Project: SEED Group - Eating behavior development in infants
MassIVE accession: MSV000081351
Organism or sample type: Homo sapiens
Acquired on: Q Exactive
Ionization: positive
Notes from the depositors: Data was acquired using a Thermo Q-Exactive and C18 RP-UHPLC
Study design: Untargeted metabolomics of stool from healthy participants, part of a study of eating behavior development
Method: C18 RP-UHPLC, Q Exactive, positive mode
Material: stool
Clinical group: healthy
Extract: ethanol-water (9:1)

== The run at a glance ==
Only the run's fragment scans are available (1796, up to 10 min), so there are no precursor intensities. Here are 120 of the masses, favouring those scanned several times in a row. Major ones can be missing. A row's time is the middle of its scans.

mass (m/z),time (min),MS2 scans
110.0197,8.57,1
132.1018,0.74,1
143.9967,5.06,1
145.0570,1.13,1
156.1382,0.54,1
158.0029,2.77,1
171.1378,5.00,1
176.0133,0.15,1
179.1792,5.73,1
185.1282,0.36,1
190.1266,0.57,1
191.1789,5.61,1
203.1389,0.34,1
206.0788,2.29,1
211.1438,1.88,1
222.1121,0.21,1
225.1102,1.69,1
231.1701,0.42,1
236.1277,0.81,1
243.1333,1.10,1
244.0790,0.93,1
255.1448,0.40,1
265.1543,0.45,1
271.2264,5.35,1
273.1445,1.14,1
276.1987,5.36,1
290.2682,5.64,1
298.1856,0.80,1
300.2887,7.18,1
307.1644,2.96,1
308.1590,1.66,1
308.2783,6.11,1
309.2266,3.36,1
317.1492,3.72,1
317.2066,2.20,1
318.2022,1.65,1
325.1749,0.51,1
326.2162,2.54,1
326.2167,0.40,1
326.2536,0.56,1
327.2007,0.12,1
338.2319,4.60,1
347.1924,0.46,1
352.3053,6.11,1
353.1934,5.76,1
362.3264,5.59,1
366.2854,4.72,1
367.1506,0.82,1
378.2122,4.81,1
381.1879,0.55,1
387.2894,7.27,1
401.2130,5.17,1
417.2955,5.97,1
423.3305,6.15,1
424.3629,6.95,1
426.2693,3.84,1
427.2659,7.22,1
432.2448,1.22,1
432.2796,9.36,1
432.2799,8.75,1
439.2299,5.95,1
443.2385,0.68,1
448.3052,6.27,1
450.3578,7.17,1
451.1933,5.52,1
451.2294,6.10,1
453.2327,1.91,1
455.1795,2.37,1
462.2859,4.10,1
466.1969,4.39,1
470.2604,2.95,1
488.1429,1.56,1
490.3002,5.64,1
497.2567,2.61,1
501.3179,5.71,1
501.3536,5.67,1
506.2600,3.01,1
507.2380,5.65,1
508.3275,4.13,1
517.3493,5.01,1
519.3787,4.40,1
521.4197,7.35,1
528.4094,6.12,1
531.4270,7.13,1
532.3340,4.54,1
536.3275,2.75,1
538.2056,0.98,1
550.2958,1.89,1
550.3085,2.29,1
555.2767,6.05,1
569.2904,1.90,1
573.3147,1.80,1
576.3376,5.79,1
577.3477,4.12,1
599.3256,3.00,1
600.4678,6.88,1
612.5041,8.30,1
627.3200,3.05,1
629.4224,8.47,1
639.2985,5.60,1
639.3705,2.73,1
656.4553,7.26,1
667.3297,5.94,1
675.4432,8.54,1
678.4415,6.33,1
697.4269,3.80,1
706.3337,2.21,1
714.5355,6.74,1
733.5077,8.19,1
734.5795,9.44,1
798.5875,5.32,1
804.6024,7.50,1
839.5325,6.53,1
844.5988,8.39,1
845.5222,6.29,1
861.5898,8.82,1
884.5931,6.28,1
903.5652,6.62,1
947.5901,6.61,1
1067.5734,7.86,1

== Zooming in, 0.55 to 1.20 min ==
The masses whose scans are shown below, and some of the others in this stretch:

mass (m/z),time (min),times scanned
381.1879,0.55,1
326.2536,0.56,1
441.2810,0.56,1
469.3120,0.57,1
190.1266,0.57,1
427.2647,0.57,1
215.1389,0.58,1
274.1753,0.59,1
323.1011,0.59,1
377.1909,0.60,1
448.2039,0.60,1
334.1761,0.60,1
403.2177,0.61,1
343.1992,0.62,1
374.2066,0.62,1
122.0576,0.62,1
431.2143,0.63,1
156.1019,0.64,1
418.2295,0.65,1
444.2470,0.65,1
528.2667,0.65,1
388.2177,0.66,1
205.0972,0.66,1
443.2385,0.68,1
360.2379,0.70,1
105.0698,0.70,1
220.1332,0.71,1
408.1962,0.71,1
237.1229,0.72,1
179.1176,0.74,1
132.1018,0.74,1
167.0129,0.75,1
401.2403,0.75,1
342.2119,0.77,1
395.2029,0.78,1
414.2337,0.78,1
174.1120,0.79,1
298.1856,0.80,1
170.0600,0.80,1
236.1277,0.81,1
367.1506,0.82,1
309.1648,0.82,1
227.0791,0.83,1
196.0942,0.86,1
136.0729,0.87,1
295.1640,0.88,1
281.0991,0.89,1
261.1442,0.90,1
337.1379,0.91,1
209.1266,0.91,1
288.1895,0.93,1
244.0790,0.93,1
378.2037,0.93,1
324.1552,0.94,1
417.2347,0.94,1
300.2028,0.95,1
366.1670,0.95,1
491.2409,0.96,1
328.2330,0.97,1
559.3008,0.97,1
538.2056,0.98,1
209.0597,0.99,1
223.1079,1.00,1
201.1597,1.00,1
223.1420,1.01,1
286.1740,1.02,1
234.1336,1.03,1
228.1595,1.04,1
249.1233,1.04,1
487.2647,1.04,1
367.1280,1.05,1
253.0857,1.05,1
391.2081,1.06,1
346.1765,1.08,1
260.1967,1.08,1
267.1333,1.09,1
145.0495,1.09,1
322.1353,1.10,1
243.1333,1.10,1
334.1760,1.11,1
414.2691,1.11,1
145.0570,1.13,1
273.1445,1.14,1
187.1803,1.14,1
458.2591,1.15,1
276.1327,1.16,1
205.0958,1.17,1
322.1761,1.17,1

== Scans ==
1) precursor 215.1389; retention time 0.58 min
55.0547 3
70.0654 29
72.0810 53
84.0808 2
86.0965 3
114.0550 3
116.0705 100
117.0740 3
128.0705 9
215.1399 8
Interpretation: Neutral formula C10H18N2O3 ([M+H]+); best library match Valylproline, SMILES CC(C)C(N)C(=O)N1CCCC1C(=O)O.

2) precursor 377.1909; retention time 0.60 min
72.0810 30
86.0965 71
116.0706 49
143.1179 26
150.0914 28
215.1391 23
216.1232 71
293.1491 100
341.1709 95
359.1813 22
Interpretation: C16H29N2O8+; most likely C16H28N2O8 as [M+H]+. No structure assigned.

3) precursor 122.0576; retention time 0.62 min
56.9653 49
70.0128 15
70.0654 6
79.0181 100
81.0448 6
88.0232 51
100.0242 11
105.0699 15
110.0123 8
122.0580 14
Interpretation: Low-mass fragments fit 81.0448 C4H5N2+, 70.0654 C4H8N+.

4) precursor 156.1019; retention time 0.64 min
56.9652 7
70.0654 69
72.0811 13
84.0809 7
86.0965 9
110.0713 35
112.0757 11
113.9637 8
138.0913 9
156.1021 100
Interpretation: The ion is C8H14NO2+.

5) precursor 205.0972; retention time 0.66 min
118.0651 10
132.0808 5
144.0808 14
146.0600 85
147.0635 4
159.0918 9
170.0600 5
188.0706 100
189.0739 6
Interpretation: [M+H]+, C11H12N2O2, NC(Cc1c[nH]c2ccccc12)C(=O)O, Tryptophan [level 2] Alternative with the same formula: O=C(O)CNCc1c[nH]c2ccccc12.

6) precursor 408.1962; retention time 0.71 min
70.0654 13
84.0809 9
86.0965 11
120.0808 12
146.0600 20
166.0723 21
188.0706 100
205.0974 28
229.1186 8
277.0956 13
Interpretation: C16H30N3O9+; most likely C16H29N3O9 as [M+H]+. No structure assigned. This scan alone may not settle the call.
Structure candidates for C16H29N3O9 [M+H]+, most likely first: 0.09 CC(C)CC(NC(=O)C(N)CC(=O)NC1OC(CO)C(O)C(O)C1O)C(=O)O (in silico); 0.03 CCC(C)C(NC(=O)C(N)CC(=O)NC1OC(CO)C(O)C(O)C1O)C(=O)O (in silico); 0.88 not listed

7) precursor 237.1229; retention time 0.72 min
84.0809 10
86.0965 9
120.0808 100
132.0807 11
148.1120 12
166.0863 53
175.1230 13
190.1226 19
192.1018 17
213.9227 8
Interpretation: C12H17N2O3+; most likely C12H16N2O3 as [M+H]+. No structure assigned.

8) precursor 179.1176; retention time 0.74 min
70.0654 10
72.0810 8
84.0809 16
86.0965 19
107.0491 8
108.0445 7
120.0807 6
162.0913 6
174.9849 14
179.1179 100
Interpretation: The ion is C10H15N2O+.

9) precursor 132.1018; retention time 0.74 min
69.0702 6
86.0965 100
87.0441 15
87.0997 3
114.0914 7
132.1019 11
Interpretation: The ion is C6H14NO2+.

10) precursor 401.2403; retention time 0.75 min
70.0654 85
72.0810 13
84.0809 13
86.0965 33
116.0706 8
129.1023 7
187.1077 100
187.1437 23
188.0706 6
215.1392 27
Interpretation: C18H33N4O6+; most likely C18H32N4O6 as [M+H]+. No structure assigned.
Structure candidates for C18H32N4O6 [M+H]+, most likely first: 0.08 CCC(C)C(NC(=O)C(N)C(C)O)C(=O)N1CCCC1C(=O)NC(C)C(=O)O (in silico); 0.06 CC(C)CC(NC(=O)C(N)C(C)O)C(=O)N1CCCC1C(=O)NC(C)C(=O)O (in silico); 0.86 not listed

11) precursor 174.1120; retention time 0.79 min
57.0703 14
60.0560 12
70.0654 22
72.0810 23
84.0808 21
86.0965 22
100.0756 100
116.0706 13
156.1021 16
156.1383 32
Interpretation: C8H16NO3+; most likely C8H15NO3 as [M+H]+. No structure assigned.

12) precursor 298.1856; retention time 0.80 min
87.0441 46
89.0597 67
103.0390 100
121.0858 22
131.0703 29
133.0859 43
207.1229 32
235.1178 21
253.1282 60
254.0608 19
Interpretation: C12H28NO7+; most likely C12H24O7 as [M+NH4]+. No structure assigned.
Structure candidates for C12H24O7 [M+NH4]+, most likely first: 0.48 CCOC(=O)COCCOCCOCCOCCO; 0.52 not listed

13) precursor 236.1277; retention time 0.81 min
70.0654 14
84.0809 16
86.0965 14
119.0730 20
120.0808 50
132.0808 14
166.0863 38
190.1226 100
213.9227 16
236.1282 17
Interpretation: C13H18NO3+; most likely C13H17NO3 as [M+H]+. No structure assigned.
Structure candidates for C13H17NO3 [M+H]+, most likely first: 0.08 2-(2-methylpropanoylamino)-3-phenylpropanoic acid, CC(C)C(=O)NC(Cc1ccccc1)C(=O)O; 0.06 CC(=O)C(C)NC(Cc1ccccc1)C(=O)O (in silico); 0.05 Phe-C4:0, CCCC(=O)NC(Cc1ccccc1)C(=O)O; 0.81 not listed

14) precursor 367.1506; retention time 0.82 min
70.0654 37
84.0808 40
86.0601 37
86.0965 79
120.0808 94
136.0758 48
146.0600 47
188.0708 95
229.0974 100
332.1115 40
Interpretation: C17H23N2O7+; most likely C17H22N2O7 as [M+H]+. No structure assigned.
Structure candidates for C17H22N2O7 [M+H]+, most likely first: 0.09 1-beta-D-Glucopyranosyl-L-tryptophan, NC(Cc1cn(C2OC(CO)C(O)C(O)C2O)c2ccccc12)C(=O)O; 0.06 Tryptophan 2-C-mannoside, NC(Cc1c(C2OC(CO)C(O)C(O)C2O)[nH]c2ccccc12)C(=O)O; 0.85 not listed

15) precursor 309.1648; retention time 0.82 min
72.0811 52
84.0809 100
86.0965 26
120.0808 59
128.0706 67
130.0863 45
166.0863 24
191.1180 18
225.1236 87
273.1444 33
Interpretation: [M+H]+ of C12H24N2O7, probably fructosyl-lysine, NC(CCCCNCC(=O)C(O)C(O)C(O)CO)C(=O)O.
Structure candidates for C12H24N2O7 [M+H]+, most likely first: 0.79 fructosyl-lysine, NC(CCCCNCC(=O)C(O)C(O)C(O)CO)C(=O)O; 0.04 NCCCCC(NCC(=O)C(O)C(O)C(O)CO)C(=O)O; 0.17 not listed

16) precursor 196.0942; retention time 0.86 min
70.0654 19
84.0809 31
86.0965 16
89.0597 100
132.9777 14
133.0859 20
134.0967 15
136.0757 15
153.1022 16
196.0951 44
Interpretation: Appears at about the same time as scan 11, and the two masses fit one molecule, C8H15NO3, as [M+H]+ there and [M+Na]+ here. The ion is then C8H15NNaO3+.

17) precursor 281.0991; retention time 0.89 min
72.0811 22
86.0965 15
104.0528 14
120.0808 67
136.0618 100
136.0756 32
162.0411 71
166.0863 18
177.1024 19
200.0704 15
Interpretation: C10H13N6O4+; most likely C10H12N6O4 as [M+H]+. No structure assigned.
Structure candidates for C10H12N6O4 [M+H]+, most likely first: 0.47 3-hydroxy-2-(7H-purin-6-ylcarbamoylamino)butanoic acid, CC(O)C(NC(=O)Nc1ncnc2nc[nH]c12)C(=O)O; 0.53 not listed

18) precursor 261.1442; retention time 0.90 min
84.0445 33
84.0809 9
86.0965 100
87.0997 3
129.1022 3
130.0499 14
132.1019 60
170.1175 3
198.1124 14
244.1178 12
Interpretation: gamma-Glutamylleucine, C11H20N2O5, [M+H]+, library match (level 2). SMILES CC(C)CC(NC(=O)CCC(N)C(=O)O)C(=O)O No standard was run, so an isomer is possible.

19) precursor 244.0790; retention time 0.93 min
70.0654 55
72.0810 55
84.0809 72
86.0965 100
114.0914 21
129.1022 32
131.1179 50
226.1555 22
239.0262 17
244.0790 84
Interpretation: Tentative composition C8H15NNaO6+. This spectrum alone may not be enough to confirm it.
Structure candidates for C8H15NO6 [M+Na]+, most likely first: 0.13 CN(C=O)C1C(O)OC(CO)C(O)C1O; 0.05 N-acetylglucosamine, CC(=O)NC1C(O)OC(CO)C(O)C1O; 0.82 not listed

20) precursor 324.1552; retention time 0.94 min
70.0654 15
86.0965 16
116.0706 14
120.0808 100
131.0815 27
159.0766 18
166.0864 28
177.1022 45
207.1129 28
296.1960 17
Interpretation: C15H22N3O5+; most likely C15H21N3O5 as [M+H]+. No structure assigned.
Structure candidates for C15H21N3O5 [M+H]+, most likely first: 0.09 Gly-Thr-Phe, CC(O)C(NC(=O)CN)C(=O)NC(Cc1ccccc1)C(=O)O; 0.05 Ser-Ala-Phe, CC(NC(=O)C(N)CO)C(=O)NC(Cc1ccccc1)C(=O)O; 0.86 not listed

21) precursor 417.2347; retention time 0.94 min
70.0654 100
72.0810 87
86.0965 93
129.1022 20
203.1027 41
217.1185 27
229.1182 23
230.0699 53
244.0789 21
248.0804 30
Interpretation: C18H33N4O7+; most likely C18H32N4O7 as [M+H]+. No structure assigned. This scan alone may not settle the call.

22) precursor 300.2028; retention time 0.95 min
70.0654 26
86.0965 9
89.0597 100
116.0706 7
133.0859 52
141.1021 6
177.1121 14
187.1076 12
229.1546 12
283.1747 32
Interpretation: The ion is C12H30NO7+. Class: Organooxygen compounds.

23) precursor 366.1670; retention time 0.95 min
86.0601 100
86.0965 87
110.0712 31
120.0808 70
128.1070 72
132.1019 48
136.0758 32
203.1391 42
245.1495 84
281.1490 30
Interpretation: C17H24N3O6+; most likely C17H23N3O6 as [M+H]+. No structure assigned. This scan alone may not settle the call.

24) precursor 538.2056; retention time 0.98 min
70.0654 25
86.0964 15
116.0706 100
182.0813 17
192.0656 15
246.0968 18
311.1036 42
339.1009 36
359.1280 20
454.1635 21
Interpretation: C21H36N3O11S+; most likely C21H35N3O11S as [M+H]+. No structure assigned.
Structure candidates for C21H35N3O11S [M+H]+, most likely first: 0.21 CSCCC(NC(=O)C(CCC(=O)O)NCC(=O)C(O)C(O)C(O)CO)C(=O)N1CCCC1C(=O)O (in silico); 0.79 not listed

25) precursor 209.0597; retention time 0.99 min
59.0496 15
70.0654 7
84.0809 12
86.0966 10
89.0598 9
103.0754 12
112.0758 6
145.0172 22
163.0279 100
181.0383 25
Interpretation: Low-mass fragments fit 103.0754 C5H11O2+, 89.0598 C4H9O2+, 86.0966 C5H12N+, 84.0809 C5H10N+, 59.0496 C3H7O+.

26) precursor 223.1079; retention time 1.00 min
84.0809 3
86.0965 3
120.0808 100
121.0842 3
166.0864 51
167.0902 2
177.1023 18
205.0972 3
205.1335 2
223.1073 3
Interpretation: Level 2: Glycyl-L-phenylalanine | C11H14N2O3 | [M+H]+ | NCC(=O)NC(Cc1ccccc1)C(=O)O

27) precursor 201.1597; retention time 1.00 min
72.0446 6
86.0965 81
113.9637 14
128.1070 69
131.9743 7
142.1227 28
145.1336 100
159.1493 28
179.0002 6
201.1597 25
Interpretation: C10H20N2O2, [M+H]+, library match (level 2). SMILES CCC(=O)NCCCCCNC(C)=O

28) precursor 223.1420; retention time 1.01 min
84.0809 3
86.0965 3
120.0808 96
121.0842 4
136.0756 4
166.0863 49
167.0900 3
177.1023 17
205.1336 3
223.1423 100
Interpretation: Elutes with scan 27, and the two masses fit one molecule, C10H20N2O2, as [M+H]+ there and [M+Na]+ here. That would make the ion C10H20N2NaO2+.

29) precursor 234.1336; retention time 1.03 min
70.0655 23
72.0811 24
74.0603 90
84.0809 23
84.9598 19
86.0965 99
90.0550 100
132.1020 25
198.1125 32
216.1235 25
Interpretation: C10H20NO5+; most likely C10H19NO5 as [M+H]+. No structure assigned. Class: Carboxylic acids and derivatives.

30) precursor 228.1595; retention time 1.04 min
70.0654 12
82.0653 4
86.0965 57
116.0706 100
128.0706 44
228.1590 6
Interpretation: C12H22NO3+; most likely C12H21NO3 as [M+H]+. No structure assigned.

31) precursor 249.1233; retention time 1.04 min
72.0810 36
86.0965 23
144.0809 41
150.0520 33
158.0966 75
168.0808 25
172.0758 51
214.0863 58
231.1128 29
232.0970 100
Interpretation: The ion is C13H17N2O3+.
Structure candidates for C13H16N2O3 [M+H]+, most likely first: 0.20 2-amino-3-[2-(2-hydroxyethyl)-1H-indol-3-yl]propanoic acid, NC(Cc1c(CCO)[nH]c2ccccc12)C(=O)O; 0.80 not listed

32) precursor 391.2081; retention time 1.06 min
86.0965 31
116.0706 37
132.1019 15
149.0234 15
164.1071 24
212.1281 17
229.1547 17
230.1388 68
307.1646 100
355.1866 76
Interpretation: C17H31N2O8+; most likely C17H30N2O8 as [M+H]+. No structure assigned.
Structure candidates for C17H30N2O8 [M+H]+, most likely first: 0.15 CC(C)CC(NCC(=O)C(O)C(O)C(O)CO)C(=O)N1CCCC1C(=O)O (in silico); 0.85 not listed

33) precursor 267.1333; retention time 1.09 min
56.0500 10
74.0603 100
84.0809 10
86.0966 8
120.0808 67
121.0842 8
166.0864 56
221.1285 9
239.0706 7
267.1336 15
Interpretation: [M+H]+, C13H18N2O4, CC(O)C(N)C(=O)NC(Cc1ccccc1)C(=O)O, H-Thr-Phe-OH [level 2]

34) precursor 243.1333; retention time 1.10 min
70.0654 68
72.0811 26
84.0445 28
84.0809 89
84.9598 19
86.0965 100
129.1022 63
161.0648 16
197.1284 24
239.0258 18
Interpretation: Tentative composition C11H19N2O4+. This ion alone may not settle the call.

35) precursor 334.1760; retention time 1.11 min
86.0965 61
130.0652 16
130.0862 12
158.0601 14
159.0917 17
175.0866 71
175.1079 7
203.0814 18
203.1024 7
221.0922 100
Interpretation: C17H24N3O4+; most likely C17H23N3O4 as [M+H]+. No structure assigned.
Structure candidates for C17H23N3O4 [M+H]+, most likely first: 0.14 CC(C)CC(NC(=O)C(N)CC1C(=O)Nc2ccccc21)C(=O)O; 0.07 CC(C)CC(N)C(=O)NC(CC1C(=O)Nc2ccccc21)C(=O)O (in silico); 0.79 not listed

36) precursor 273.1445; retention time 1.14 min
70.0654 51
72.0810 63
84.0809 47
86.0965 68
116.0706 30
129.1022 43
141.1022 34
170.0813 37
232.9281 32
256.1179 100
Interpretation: C12H21N2O5+; most likely C12H20N2O5 as [M+H]+. No structure assigned.

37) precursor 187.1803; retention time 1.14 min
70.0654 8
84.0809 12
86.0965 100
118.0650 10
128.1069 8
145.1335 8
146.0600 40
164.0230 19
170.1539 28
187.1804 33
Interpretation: C10H23N2O+; most likely C10H22N2O as [M+H]+. No structure assigned. Class: Carboximidic acids and derivatives.
Structure candidates for C10H22N2O [M+H]+, most likely first: 0.08 C5:0 Cadaverine, CCCCC(=O)NCCCCCN (in silico); 0.04 N-(5-aminopentyl)-3-methylbutanamide, CC(C)CC(=O)NCCCCCN (in silico); 0.88 not listed

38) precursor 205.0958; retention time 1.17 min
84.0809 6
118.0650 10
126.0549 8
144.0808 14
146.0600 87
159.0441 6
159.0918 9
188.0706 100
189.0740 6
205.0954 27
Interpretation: C11H12N2O2, [M+H]+: Tryptophan or an isomer (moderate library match). NC(Cc1c[nH]c2ccccc12)C(=O)O Ambiguous: O=C(O)CNCc1c[nH]c2ccccc12 fits too.

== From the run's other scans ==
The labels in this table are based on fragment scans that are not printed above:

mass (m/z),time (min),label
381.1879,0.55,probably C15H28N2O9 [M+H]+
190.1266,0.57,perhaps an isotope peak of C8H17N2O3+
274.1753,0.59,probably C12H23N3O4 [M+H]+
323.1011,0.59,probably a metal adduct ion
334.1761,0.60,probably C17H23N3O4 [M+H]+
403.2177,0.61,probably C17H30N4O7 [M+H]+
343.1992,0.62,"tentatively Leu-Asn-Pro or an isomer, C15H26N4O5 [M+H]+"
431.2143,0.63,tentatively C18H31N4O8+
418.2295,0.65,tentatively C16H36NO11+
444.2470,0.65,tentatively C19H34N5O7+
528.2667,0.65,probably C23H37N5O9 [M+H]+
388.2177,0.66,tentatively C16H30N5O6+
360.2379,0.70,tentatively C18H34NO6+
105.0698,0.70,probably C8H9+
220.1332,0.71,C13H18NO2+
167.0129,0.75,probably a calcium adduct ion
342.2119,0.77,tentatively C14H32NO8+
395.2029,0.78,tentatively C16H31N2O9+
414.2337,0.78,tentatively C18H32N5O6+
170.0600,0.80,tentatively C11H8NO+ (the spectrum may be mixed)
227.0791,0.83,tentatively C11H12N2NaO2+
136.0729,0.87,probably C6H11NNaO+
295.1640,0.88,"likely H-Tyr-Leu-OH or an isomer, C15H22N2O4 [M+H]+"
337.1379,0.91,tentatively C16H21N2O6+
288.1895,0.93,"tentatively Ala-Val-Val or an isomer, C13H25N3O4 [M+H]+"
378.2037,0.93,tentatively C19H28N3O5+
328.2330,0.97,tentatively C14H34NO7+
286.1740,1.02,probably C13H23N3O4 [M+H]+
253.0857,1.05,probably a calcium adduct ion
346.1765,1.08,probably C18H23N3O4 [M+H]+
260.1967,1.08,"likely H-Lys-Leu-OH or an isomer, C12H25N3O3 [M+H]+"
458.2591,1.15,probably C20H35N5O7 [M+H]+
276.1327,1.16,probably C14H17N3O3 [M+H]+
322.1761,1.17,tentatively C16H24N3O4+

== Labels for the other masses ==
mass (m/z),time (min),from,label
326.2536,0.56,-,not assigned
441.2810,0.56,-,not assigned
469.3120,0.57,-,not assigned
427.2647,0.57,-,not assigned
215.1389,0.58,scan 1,"putatively Valylproline, C10H18N2O3 [M+H]+"
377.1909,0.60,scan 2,probably C16H28N2O8 [M+H]+
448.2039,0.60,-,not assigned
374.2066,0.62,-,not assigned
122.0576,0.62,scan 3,not assigned
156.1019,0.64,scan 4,C8H14NO2+
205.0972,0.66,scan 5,"putatively Tryptophan or an isomer, C11H12N2O2 [M+H]+"
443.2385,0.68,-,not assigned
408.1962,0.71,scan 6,probably C16H29N3O9 [M+H]+
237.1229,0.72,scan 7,probably C12H16N2O3 [M+H]+
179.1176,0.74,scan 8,C10H15N2O+
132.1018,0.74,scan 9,C6H14NO2+
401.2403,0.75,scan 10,probably C18H32N4O6 [M+H]+
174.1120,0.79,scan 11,probably C8H15NO3 [M+H]+
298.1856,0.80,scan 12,probably C12H24O7 [M+NH4]+
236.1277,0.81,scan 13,probably C13H17NO3 [M+H]+
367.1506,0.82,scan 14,probably C17H22N2O7 [M+H]+
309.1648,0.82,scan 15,"likely fructosyl-lysine, C12H24N2O7 [M+H]+"
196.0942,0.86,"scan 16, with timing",probably [M+Na]+ of the molecule that gives 174.1120 (C8H15NO3)
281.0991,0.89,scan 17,probably C10H12N6O4 [M+H]+
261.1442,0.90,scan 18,"putatively gamma-Glutamylleucine or an isomer, C11H20N2O5 [M+H]+"
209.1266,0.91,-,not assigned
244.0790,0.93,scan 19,tentatively C8H15NNaO6+
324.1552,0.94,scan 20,probably C15H21N3O5 [M+H]+
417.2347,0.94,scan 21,probably C18H32N4O7 [M+H]+
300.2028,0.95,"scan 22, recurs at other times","C12H30NO7+ (perhaps background, or a peak's tail)"
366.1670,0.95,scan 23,probably C17H23N3O6 [M+H]+
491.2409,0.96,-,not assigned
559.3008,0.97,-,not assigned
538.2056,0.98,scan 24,probably C21H35N3O11S [M+H]+
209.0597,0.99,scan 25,not assigned
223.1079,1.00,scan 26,"putatively Glycyl-L-phenylalanine, C11H14N2O3 [M+H]+"
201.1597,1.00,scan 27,"putatively CCC(=O)NCCCCCNC(C)=O, C10H20N2O2 [M+H]+"
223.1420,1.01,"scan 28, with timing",probably [M+Na]+ of the molecule that gives 201.1597 (putatively CCC(=O)NCCCCCNC(C)=O)
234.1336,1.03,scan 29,probably C10H19NO5 [M+H]+
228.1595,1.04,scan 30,probably C12H21NO3 [M+H]+
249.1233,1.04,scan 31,C13H17N2O3+
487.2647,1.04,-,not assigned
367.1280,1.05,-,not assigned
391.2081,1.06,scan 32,probably C17H30N2O8 [M+H]+
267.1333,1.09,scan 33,"putatively H-Thr-Phe-OH, C13H18N2O4 [M+H]+"
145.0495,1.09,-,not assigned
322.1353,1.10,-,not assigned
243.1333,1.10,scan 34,tentatively C11H19N2O4+
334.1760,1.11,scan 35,probably C17H23N3O4 [M+H]+
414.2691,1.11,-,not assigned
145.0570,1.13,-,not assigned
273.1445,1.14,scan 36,probably C12H20N2O5 [M+H]+
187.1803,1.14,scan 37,probably C10H22N2O [M+H]+
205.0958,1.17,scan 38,"tentatively Tryptophan or an isomer, C11H12N2O2 [M+H]+"

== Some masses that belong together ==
- At 0.79 min, 2 masses probably come from one molecule, C8H15NO3: 174.1120 [M+H]+ and 196.0942 [M+Na]+.
- At 1.00 min, 2 masses probably come from one molecule, putatively CCC(=O)NCCCCCNC(C)=O (C10H20N2O2): 201.1597 [M+H]+ and 223.1420 [M+Na]+.